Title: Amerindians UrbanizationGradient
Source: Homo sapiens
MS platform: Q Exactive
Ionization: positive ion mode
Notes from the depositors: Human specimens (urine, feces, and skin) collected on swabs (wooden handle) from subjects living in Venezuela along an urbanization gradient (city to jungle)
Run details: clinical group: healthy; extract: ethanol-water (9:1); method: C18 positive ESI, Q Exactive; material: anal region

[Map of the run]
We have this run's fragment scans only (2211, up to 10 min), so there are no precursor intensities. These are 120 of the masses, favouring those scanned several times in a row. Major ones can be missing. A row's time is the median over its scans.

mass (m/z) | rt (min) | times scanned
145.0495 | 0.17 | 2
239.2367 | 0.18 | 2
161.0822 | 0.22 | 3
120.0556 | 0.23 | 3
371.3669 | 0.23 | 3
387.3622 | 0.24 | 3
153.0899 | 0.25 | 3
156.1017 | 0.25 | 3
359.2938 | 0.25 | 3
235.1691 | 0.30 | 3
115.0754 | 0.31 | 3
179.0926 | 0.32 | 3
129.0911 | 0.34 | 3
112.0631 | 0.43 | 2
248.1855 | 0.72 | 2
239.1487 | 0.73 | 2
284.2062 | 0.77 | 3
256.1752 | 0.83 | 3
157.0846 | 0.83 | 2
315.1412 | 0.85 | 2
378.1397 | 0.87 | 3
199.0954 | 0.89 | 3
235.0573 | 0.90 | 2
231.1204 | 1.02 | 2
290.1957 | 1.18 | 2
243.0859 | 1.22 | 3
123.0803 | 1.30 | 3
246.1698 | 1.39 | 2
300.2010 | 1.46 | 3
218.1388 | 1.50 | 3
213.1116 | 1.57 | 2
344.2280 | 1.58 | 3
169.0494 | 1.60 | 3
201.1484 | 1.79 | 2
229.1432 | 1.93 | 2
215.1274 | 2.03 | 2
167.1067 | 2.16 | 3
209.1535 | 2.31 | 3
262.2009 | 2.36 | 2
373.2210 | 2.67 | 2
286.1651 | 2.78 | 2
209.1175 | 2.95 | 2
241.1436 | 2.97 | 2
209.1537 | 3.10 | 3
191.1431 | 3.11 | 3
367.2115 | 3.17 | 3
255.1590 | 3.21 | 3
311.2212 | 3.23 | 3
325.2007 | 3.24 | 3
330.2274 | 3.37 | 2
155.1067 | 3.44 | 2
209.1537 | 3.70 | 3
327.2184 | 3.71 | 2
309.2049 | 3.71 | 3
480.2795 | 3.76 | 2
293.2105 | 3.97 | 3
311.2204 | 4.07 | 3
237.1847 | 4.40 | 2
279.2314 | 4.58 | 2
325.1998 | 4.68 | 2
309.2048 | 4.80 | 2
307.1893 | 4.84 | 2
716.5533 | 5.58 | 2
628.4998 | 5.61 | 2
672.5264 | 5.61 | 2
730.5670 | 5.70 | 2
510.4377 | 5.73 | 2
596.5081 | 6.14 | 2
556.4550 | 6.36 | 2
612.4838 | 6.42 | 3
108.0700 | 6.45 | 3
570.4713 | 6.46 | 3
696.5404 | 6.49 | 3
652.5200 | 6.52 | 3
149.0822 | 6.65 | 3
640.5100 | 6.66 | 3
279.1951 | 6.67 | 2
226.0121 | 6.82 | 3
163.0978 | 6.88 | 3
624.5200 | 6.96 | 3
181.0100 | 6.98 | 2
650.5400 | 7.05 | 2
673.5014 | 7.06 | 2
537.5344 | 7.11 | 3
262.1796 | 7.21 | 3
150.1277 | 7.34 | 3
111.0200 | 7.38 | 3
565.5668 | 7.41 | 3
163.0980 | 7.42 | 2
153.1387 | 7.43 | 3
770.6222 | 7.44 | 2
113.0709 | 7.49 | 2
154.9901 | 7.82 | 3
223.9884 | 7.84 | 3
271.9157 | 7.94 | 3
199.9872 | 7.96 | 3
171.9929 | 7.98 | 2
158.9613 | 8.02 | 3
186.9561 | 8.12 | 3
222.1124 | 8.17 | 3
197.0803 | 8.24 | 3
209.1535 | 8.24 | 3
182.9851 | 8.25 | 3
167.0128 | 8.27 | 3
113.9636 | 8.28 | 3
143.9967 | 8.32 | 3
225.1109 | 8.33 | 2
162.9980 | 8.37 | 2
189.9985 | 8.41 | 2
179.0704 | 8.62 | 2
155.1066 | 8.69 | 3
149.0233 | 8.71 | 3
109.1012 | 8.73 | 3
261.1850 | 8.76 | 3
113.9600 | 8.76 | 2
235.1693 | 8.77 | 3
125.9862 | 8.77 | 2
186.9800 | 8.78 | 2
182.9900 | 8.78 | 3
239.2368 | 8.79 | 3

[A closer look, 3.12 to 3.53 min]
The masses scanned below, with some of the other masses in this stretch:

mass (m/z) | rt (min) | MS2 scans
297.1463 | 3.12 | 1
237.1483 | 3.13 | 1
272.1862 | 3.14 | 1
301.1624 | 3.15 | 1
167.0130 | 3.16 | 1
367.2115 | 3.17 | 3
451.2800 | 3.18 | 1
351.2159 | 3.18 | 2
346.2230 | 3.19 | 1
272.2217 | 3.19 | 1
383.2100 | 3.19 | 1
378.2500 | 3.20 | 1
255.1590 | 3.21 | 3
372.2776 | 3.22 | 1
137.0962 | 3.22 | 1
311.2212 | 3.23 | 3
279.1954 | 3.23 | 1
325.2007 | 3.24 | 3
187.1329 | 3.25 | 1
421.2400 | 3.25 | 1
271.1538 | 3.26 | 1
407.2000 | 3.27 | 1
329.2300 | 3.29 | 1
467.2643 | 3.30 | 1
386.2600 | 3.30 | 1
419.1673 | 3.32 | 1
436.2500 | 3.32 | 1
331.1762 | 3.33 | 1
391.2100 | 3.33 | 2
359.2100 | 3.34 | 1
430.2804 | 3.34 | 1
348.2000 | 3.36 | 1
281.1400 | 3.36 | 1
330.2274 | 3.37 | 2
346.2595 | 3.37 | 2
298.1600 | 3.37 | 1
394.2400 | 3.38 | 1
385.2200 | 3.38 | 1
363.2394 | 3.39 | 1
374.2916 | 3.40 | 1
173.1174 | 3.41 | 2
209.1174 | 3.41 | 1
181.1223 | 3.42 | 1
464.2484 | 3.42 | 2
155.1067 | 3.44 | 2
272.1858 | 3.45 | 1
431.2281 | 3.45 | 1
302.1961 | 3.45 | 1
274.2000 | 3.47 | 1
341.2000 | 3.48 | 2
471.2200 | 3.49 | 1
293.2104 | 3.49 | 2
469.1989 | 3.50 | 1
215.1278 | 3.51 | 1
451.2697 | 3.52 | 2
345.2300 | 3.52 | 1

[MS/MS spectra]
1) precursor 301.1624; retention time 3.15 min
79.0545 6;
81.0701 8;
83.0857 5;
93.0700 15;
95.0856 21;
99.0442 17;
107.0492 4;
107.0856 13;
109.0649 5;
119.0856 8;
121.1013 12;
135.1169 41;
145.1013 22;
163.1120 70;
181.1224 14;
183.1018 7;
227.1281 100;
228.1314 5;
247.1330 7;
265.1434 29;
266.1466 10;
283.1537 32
By mass alone: 163.1120 C11H15O+, 145.1013 C11H13+, 135.1169 C10H15+, 119.0856 C9H11+, 107.0856 C8H11+, 99.0442 C5H7O2+, 95.0856 C7H11+, 93.0700 C7H9+, 81.0701 C6H9+, 79.0545 C6H7+. Candidate ion formulas, none certain: C13H26NaO6+, score 0.16. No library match.

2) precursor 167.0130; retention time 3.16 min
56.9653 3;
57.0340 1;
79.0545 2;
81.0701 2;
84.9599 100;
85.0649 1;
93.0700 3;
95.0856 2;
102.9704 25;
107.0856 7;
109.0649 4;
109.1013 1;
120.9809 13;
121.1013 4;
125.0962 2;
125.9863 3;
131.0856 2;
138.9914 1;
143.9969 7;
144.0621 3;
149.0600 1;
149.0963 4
Likely inorganic or metal-containing ion.

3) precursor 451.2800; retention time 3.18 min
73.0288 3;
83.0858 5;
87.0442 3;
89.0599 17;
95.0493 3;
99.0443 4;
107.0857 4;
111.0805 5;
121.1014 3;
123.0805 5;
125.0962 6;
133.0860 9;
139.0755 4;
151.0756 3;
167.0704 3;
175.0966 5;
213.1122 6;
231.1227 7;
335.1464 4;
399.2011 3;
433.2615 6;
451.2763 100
By mass alone: 111.0805 C7H11O+, 107.0857 C8H11+, 99.0443 C5H7O2+, 95.0493 C6H7O+, 89.0599 C4H9O2+, 87.0442 C4H7O2+, 83.0858 C6H11+, 73.0288 C3H5O2+. Often a marker: 89.0599 (polyethylene glycol unit); isomers are possible. Candidate ion formulas, none certain: C24H39N2O6+, score 0.29. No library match.

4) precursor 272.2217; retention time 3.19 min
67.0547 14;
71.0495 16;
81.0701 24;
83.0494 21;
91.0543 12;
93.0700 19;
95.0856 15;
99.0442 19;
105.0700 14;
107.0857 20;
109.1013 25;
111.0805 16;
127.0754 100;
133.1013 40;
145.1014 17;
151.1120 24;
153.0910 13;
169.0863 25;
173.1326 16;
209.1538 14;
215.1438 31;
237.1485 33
Ion C15H30NO3+, likely [M+NH4]+ of C15H26O3; structure open.
Peak assignments:
209.1538 C13H21O2+
173.1326 C13H17+
145.1014 C11H13+
127.0754 C7H11O2+
111.0805 C7H11O+
109.1013 C8H13+
107.0857 C8H11+
105.0700 C8H9+
99.0442 C5H7O2+
95.0856 C7H11+
93.0700 C7H9+
91.0543 C7H7+
83.0494 C5H7O+
81.0701 C6H9+
71.0495 C4H7O+
67.0547 C5H7+

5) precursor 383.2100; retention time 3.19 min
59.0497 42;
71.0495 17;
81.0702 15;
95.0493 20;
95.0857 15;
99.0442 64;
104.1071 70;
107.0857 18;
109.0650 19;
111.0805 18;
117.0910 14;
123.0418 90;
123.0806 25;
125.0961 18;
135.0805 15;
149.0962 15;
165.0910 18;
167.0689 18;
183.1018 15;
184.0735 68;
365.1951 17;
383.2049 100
By mass alone: 149.0962 C10H13O+, 111.0805 C7H11O+, 109.0650 C7H9O+, 107.0857 C8H11+, 104.1071 C5H14NO+, 99.0442 C5H7O2+, 95.0857 C7H11+, 95.0493 C6H7O+, 81.0702 C6H9+, 71.0495 C4H7O+, 59.0497 C3H7O+. Often a marker: 104.1071 (choline); isomers are possible. No formula scored well. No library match.

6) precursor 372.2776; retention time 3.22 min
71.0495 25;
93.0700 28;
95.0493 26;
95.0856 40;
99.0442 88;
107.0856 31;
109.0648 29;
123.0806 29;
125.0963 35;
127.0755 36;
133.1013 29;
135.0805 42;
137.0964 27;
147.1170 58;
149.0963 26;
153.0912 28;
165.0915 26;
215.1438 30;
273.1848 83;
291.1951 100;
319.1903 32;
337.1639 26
By mass alone: 149.0963 C10H13O+, 147.1170 C11H15+, 137.0964 C9H13O+, 127.0755 C7H11O2+, 109.0648 C7H9O+, 107.0856 C8H11+, 99.0442 C5H7O2+, 95.0856 C7H11+, 95.0493 C6H7O+, 93.0700 C7H9+, 71.0495 C4H7O+. No formula scored well. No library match.

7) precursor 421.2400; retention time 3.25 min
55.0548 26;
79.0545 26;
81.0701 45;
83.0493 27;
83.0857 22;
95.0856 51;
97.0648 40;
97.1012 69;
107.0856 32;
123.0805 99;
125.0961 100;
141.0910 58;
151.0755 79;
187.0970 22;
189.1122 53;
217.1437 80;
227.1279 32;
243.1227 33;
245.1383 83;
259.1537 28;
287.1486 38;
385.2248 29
By mass alone: 141.0910 C8H13O2+, 107.0856 C8H11+, 97.1012 C7H13+, 97.0648 C6H9O+, 95.0856 C7H11+, 83.0857 C6H11+, 83.0493 C5H7O+, 81.0701 C6H9+, 79.0545 C6H7+, 55.0548 C4H7+. No formula scored well. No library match.

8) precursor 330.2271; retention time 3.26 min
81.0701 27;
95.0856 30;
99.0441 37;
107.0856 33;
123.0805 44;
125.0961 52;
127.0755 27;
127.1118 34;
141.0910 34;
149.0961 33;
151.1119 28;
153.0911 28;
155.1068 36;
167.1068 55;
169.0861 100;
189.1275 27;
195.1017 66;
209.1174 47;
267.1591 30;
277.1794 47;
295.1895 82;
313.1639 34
Ion formula probably C17H32NO5+.
Peak assignments:
295.1895 C17H27O4+ (loss of H2O + NH3)
277.1794 C17H25O3+ (loss of 2 H2O + NH3)
267.1591 C15H23O4+
169.0861 C9H13O3+
167.1068 C10H15O2+
155.1068 C9H15O2+
153.0911 C9H13O2+
151.1119 C10H15O+
149.0961 C10H13O+
141.0910 C8H13O2+
127.1118 C8H15O+
127.0755 C7H11O2+
107.0856 C8H11+
99.0441 C5H7O2+
95.0856 C7H11+
81.0701 C6H9+

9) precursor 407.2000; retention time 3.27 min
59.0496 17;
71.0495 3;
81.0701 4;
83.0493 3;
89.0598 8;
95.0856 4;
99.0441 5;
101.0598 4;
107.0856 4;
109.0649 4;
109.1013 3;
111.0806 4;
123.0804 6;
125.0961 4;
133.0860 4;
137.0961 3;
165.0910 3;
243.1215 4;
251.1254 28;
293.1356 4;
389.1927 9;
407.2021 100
By mass alone: 111.0806 C7H11O+, 109.1013 C8H13+, 109.0649 C7H9O+, 107.0856 C8H11+, 101.0598 C5H9O2+, 99.0441 C5H7O2+, 95.0856 C7H11+, 89.0598 C4H9O2+, 83.0493 C5H7O+, 81.0701 C6H9+, 71.0495 C4H7O+, 59.0496 C3H7O+. Often a marker: 89.0598 (polyethylene glycol unit); isomers are possible. No formula scored well. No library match.

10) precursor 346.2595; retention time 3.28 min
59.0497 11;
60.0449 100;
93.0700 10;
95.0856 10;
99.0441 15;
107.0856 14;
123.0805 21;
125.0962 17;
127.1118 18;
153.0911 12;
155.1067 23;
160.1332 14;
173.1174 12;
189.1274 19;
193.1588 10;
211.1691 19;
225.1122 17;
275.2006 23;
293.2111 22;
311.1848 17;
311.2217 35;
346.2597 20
Ion formula probably C18H36NO5+.
Peak assignments:
346.2597 C18H36NO5+ (precursor)
311.2217 C18H31O4+ (loss of H2O + NH3)
293.2111 C18H29O3+ (loss of 2 H2O + NH3)
275.2006 C18H27O2+
211.1691 C13H23O2+
189.1274 C13H17O+
173.1174 C9H17O3+
160.1332 C8H18NO2+
155.1067 C9H15O2+
153.0911 C9H13O2+
127.1118 C8H15O+
107.0856 C8H11+
99.0441 C5H7O2+
95.0856 C7H11+
93.0700 C7H9+
59.0497 C3H7O+

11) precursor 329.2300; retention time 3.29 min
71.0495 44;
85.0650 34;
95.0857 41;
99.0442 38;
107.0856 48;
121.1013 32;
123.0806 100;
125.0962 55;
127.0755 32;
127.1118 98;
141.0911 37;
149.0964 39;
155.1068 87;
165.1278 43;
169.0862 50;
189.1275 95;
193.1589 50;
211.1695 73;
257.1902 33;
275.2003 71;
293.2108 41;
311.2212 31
Ion C18H33O5+, likely [M+H]+ of C18H32O5; structure open.
Peak assignments:
311.2212 C18H31O4+ (loss of H2O)
293.2108 C18H29O3+ (loss of 2 H2O)
275.2003 C18H27O2+ (loss of 3 H2O)
257.1902 C18H25O+
211.1695 C13H23O2+
193.1589 C13H21O+
169.0862 C9H13O3+
165.1278 C11H17O+
155.1068 C9H15O2+
149.0964 C10H13O+
141.0911 C8H13O2+
127.1118 C8H15O+
127.0755 C7H11O2+
107.0856 C8H11+
99.0442 C5H7O2+
95.0857 C7H11+
85.0650 C5H9O+
71.0495 C4H7O+

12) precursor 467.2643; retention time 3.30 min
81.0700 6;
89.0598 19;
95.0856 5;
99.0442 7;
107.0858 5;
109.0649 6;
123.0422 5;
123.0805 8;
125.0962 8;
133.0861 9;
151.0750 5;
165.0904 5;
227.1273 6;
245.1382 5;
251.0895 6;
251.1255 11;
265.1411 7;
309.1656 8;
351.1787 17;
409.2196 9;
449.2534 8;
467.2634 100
Ion C23H40NaO8+, likely [M+Na]+ of C23H40O8; structure open. A better scan would help confirm this.
Peak assignments:
467.2634 C23H40NaO8+ (precursor)
449.2534 C23H38NaO7+ (loss of H2O)
409.2196 C20H34NaO7+ (loss of C3H6O)
351.1787 C17H28NaO6+
265.1411 C13H22NaO4+
251.1255 C12H20NaO4+
251.0895 C11H16NaO5+
245.1382 C12H21O5+
227.1273 C12H19O4+
165.0904 C10H13O2+
151.0750 C9H11O2+
123.0422 C5H8NaO2+
109.0649 C7H9O+
107.0858 C8H11+
99.0442 C5H7O2+
95.0856 C7H11+
89.0598 C4H9O2+
81.0700 C6H9+

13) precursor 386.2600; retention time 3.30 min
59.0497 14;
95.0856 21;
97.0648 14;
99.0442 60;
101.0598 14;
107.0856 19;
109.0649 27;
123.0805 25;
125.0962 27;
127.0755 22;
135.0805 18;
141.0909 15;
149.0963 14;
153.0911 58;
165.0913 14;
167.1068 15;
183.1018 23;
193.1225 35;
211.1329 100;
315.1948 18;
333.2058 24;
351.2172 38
By mass alone: 149.0963 C10H13O+, 127.0755 C7H11O2+, 109.0649 C7H9O+, 107.0856 C8H11+, 101.0598 C5H9O2+, 99.0442 C5H7O2+, 97.0648 C6H9O+, 95.0856 C7H11+, 59.0497 C3H7O+. No formula scored well. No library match.

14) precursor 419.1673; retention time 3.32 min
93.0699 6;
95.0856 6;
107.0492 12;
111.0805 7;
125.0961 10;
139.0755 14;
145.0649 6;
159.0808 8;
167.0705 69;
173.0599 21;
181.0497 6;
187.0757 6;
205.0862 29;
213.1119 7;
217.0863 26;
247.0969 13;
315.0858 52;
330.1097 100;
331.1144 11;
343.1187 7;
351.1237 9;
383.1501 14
[M+H]+ of C22H26O8; best candidate, uncertain: syringaresinol, COc1cc(C2OCC3C(c4cc(OC)c(O)c(OC)c4)OCC23)cc(OC)c1O.
Peak assignments:
383.1501 C22H23O6+ (loss of 2 H2O)
351.1237 C21H19O5+
343.1187 C19H19O6+ (loss of C3H8O2)
330.1097 C18H18O6+•
315.0858 C17H15O6+
247.0969 C14H15O4+
217.0863 C13H13O3+
213.1119 C11H17O4+
205.0862 C12H13O3+
187.0757 C12H11O2+
181.0497 C9H9O4+
173.0599 C11H9O2+
167.0705 C9H11O3+
159.0808 C11H11O+
145.0649 C10H9O+
139.0755 C8H11O2+
111.0805 C7H11O+
107.0492 C7H7O+
95.0856 C7H11+
93.0699 C7H9+
Possible structures for C22H26O8 [M+H]+ (probability):
syringaresinol, COc1cc(C2OCC3C(c4cc(OC)c(O)c(OC)c4)OCC23)cc(OC)c1O 58%
COc1cc(O)cc(OC)c1C1OCC2C(c3c(OC)cc(O)cc3OC)OCC12 3%
not listed 39%

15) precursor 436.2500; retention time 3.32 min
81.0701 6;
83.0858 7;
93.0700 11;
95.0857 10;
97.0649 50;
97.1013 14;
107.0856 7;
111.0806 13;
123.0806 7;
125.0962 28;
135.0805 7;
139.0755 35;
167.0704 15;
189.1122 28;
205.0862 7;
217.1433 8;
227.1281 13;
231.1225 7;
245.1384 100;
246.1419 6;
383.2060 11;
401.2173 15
By mass alone: 111.0806 C7H11O+, 107.0856 C8H11+, 97.1013 C7H13+, 97.0649 C6H9O+, 95.0857 C7H11+, 93.0700 C7H9+, 83.0858 C6H11+, 81.0701 C6H9+. No formula scored well. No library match.

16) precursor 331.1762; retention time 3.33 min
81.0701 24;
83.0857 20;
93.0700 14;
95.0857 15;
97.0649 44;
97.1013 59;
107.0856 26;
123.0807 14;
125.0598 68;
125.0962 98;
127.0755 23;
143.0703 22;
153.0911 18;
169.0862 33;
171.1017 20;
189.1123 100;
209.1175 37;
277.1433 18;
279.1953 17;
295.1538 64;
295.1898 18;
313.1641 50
Ion C16H27O7+, likely [M+H]+ of C16H26O7; structure open.
Peak assignments:
313.1641 C16H25O6+ (loss of H2O)
295.1538 C16H23O5+ (loss of 2 H2O)
277.1433 C16H21O4+ (loss of 3 H2O)
209.1175 C12H17O3+
189.1123 C9H17O4+
171.1017 C9H15O3+
169.0862 C9H13O3+
153.0911 C9H13O2+
143.0703 C7H11O3+
127.0755 C7H11O2+
125.0598 C7H9O2+
107.0856 C8H11+
97.1013 C7H13+
97.0649 C6H9O+
95.0857 C7H11+
93.0700 C7H9+
83.0857 C6H11+
81.0701 C6H9+

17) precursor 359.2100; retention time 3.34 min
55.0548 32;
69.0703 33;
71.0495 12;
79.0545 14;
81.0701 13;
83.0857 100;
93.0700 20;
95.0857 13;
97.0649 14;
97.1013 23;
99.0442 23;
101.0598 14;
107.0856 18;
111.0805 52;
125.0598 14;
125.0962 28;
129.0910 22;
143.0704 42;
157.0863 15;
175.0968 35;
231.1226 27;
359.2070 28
By mass alone: 157.0863 C8H13O3+, 143.0704 C7H11O3+, 129.0910 C7H13O2+, 125.0598 C7H9O2+, 111.0805 C7H11O+, 107.0856 C8H11+, 101.0598 C5H9O2+, 99.0442 C5H7O2+, 97.1013 C7H13+, 97.0649 C6H9O+, 95.0857 C7H11+, 93.0700 C7H9+, 83.0857 C6H11+, 81.0701 C6H9+, 79.0545 C6H7+, 71.0495 C4H7O+, 69.0703 C5H9+, 55.0548 C4H7+. No formula scored well. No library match.

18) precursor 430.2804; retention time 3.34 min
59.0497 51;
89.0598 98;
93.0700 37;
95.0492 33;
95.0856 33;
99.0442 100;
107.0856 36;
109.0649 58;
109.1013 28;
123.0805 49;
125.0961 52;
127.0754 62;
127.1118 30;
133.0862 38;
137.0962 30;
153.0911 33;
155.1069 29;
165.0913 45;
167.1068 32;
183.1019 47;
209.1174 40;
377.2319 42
Ion C22H40NO7+, likely [M+NH4]+ of C22H36O7; structure open. A better scan would help confirm this.
Peak assignments:
377.2319 C22H33O5+ (loss of 2 H2O + NH3)
209.1174 C12H17O3+
183.1019 C10H15O3+
167.1068 C10H15O2+
165.0913 C10H13O2+
155.1069 C9H15O2+
153.0911 C9H13O2+
137.0962 C9H13O+
127.1118 C8H15O+
127.0754 C7H11O2+
109.1013 C8H13+
109.0649 C7H9O+
107.0856 C8H11+
99.0442 C5H7O2+
95.0856 C7H11+
95.0492 C6H7O+
93.0700 C7H9+
89.0598 C4H9O2+
59.0497 C3H7O+

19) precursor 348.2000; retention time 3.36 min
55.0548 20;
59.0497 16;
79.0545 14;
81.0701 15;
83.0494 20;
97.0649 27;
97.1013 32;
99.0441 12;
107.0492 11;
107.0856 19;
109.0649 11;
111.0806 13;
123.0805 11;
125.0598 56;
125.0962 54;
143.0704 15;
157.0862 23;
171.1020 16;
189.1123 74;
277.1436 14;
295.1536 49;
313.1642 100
Ion formula probably C16H30NO7+.
Peak assignments:
313.1642 C16H25O6+ (loss of H2O + NH3)
295.1536 C16H23O5+ (loss of 2 H2O + NH3)
277.1436 C16H21O4+
189.1123 C9H17O4+
171.1020 C9H15O3+
157.0862 C8H13O3+
143.0704 C7H11O3+
125.0598 C7H9O2+
111.0806 C7H11O+
109.0649 C7H9O+
107.0856 C8H11+
107.0492 C7H7O+
99.0441 C5H7O2+
97.1013 C7H13+
97.0649 C6H9O+
83.0494 C5H7O+
81.0701 C6H9+
79.0545 C6H7+
59.0497 C3H7O+
55.0548 C4H7+

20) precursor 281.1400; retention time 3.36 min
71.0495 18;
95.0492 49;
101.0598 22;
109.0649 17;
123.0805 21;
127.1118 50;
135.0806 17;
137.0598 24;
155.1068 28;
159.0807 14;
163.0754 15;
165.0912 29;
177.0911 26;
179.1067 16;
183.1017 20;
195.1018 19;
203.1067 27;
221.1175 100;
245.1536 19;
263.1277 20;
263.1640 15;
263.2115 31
Ion C15H21O5+, likely [M+H]+ of C15H20O5; structure open.
Peak assignments:
263.1277 C15H19O4+ (loss of H2O)
221.1175 C13H17O3+ (loss of C2H4O2)
203.1067 C13H15O2+ (loss of C2H6O3)
195.1018 C11H15O3+ (loss of C4H6O2)
183.1017 C10H15O3+ (loss of C5H6O2)
179.1067 C11H15O2+
177.0911 C11H13O2+
165.0912 C10H13O2+
163.0754 C10H11O2+
159.0807 C11H11O+
155.1068 C9H15O2+
137.0598 C8H9O2+
127.1118 C8H15O+
109.0649 C7H9O+
101.0598 C5H9O2+
95.0492 C6H7O+
71.0495 C4H7O+
Possible structures for C15H20O5 [M+H]+ (probability):
Phaseic acid, CC(C=CC1(O)C2(C)COC1(C)CC(=O)C2)=CC(=O)O 31%
not listed 69%

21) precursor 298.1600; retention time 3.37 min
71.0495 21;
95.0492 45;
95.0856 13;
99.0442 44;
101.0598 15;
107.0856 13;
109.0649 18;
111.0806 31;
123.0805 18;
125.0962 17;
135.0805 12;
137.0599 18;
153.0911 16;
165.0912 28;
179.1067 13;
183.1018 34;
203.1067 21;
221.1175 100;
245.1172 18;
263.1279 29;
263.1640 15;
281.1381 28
By mass alone: 111.0806 C7H11O+, 109.0649 C7H9O+, 107.0856 C8H11+, 101.0598 C5H9O2+, 99.0442 C5H7O2+, 95.0856 C7H11+, 95.0492 C6H7O+, 71.0495 C4H7O+. No formula scored well. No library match.

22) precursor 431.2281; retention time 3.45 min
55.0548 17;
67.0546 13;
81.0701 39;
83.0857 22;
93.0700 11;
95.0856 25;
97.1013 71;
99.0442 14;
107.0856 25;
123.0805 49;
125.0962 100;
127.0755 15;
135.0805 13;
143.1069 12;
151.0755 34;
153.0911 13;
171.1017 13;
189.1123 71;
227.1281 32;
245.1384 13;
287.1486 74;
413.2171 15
Ion formula C21H35O9+; adduct and structure open.
Peak assignments:
413.2171 C21H33O8+ (loss of H2O)
287.1486 C14H23O6+
245.1384 C12H21O5+
227.1281 C12H19O4+
189.1123 C9H17O4+
171.1017 C9H15O3+
153.0911 C9H13O2+
151.0755 C9H11O2+
143.1069 C8H15O2+
127.0755 C7H11O2+
107.0856 C8H11+
99.0442 C5H7O2+
97.1013 C7H13+
95.0856 C7H11+
93.0700 C7H9+
83.0857 C6H11+
81.0701 C6H9+
67.0546 C5H7+
55.0548 C4H7+

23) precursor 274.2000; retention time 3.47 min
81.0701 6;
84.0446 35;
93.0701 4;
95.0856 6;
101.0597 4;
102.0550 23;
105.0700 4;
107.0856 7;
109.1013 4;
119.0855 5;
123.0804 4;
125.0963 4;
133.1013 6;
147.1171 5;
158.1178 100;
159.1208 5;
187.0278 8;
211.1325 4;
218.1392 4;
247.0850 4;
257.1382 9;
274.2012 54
Ion formula probably C14H28NO4+.
Peak assignments:
274.2012 C14H28NO4+ (precursor)
218.1392 C10H20NO4+ (loss of C4H8)
158.1178 C8H16NO2+
147.1171 C11H15+
119.0855 C9H11+
107.0856 C8H11+
102.0550 C4H8NO2+
95.0856 C7H11+
93.0701 C7H9+
84.0446 C4H6NO+
81.0701 C6H9+

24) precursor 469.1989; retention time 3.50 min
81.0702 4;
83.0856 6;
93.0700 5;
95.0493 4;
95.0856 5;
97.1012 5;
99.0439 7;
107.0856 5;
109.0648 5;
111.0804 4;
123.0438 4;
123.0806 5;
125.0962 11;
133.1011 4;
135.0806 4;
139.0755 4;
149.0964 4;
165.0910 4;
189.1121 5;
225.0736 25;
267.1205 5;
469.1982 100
By mass alone: 149.0964 C10H13O+, 111.0804 C7H11O+, 109.0648 C7H9O+, 107.0856 C8H11+, 97.1012 C7H13+, 95.0856 C7H11+, 95.0493 C6H7O+, 93.0700 C7H9+, 83.0856 C6H11+, 81.0702 C6H9+. Candidate ion formulas, none certain: C28H30NaO5+, score 0.14. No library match.

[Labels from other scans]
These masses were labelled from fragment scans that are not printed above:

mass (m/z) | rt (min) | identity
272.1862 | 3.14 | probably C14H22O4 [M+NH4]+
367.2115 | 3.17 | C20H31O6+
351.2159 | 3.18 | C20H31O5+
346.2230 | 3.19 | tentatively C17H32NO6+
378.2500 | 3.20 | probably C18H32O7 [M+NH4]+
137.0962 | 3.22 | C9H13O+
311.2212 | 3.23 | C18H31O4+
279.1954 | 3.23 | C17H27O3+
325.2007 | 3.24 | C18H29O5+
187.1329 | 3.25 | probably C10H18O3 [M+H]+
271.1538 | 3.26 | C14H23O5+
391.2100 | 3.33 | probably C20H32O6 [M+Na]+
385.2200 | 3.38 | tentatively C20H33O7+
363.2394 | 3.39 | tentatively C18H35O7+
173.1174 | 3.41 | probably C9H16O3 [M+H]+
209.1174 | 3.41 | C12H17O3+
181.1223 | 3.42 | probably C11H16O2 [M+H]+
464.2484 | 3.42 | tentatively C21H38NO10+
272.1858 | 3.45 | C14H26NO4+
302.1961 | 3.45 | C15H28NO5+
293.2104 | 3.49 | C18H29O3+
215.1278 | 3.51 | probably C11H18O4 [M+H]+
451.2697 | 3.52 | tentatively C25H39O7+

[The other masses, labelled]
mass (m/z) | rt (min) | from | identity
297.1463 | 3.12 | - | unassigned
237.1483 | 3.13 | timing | probably [M+H-H2O]+ of the molecule that gives 272.1862 (C14H22O4)
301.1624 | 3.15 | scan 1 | unassigned
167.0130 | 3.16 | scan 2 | probably an inorganic or metal-containing ion
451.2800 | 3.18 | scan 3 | unassigned
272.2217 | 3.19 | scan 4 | probably C15H26O3 [M+NH4]+
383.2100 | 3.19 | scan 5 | unassigned
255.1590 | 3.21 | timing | probably [M+H]+ of the molecule that gives 272.1862 (C14H22O4)
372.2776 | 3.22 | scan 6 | unassigned
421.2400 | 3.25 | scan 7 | unassigned
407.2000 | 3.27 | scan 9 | unassigned
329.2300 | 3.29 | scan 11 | probably C18H32O5 [M+H]+
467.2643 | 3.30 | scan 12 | probably C23H40O8 [M+Na]+
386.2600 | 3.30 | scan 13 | unassigned
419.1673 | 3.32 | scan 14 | tentatively syringaresinol, C22H26O8 [M+H]+
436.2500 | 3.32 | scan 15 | unassigned
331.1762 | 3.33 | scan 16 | probably C16H26O7 [M+H]+
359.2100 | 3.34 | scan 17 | unassigned
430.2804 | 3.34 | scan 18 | probably C22H36O7 [M+NH4]+
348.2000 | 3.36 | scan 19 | tentatively C16H30NO7+
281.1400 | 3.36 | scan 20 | probably C15H20O5 [M+H]+
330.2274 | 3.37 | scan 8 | tentatively C17H32NO5+
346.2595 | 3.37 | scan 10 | tentatively C18H36NO5+
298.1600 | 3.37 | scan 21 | unassigned
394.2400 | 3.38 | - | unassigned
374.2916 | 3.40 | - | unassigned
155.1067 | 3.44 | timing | probably [M+H-H2O]+ of the molecule that gives 173.1174 (C9H16O3)
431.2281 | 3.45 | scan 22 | C21H35O9+
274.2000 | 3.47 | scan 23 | tentatively C14H28NO4+
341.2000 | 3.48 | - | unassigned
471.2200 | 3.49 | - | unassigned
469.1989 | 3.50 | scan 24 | unassigned
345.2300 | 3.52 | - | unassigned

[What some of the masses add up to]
- At 3.14 min, 3 masses probably come from one molecule, C14H22O4: 272.1862 [M+NH4]+, 255.1590 [M+H]+ and 237.1483 [M+H-H2O]+.
- At 3.41 min, 2 masses probably come from one molecule, C9H16O3: 173.1174 [M+H]+ and 155.1067 [M+H-H2O]+.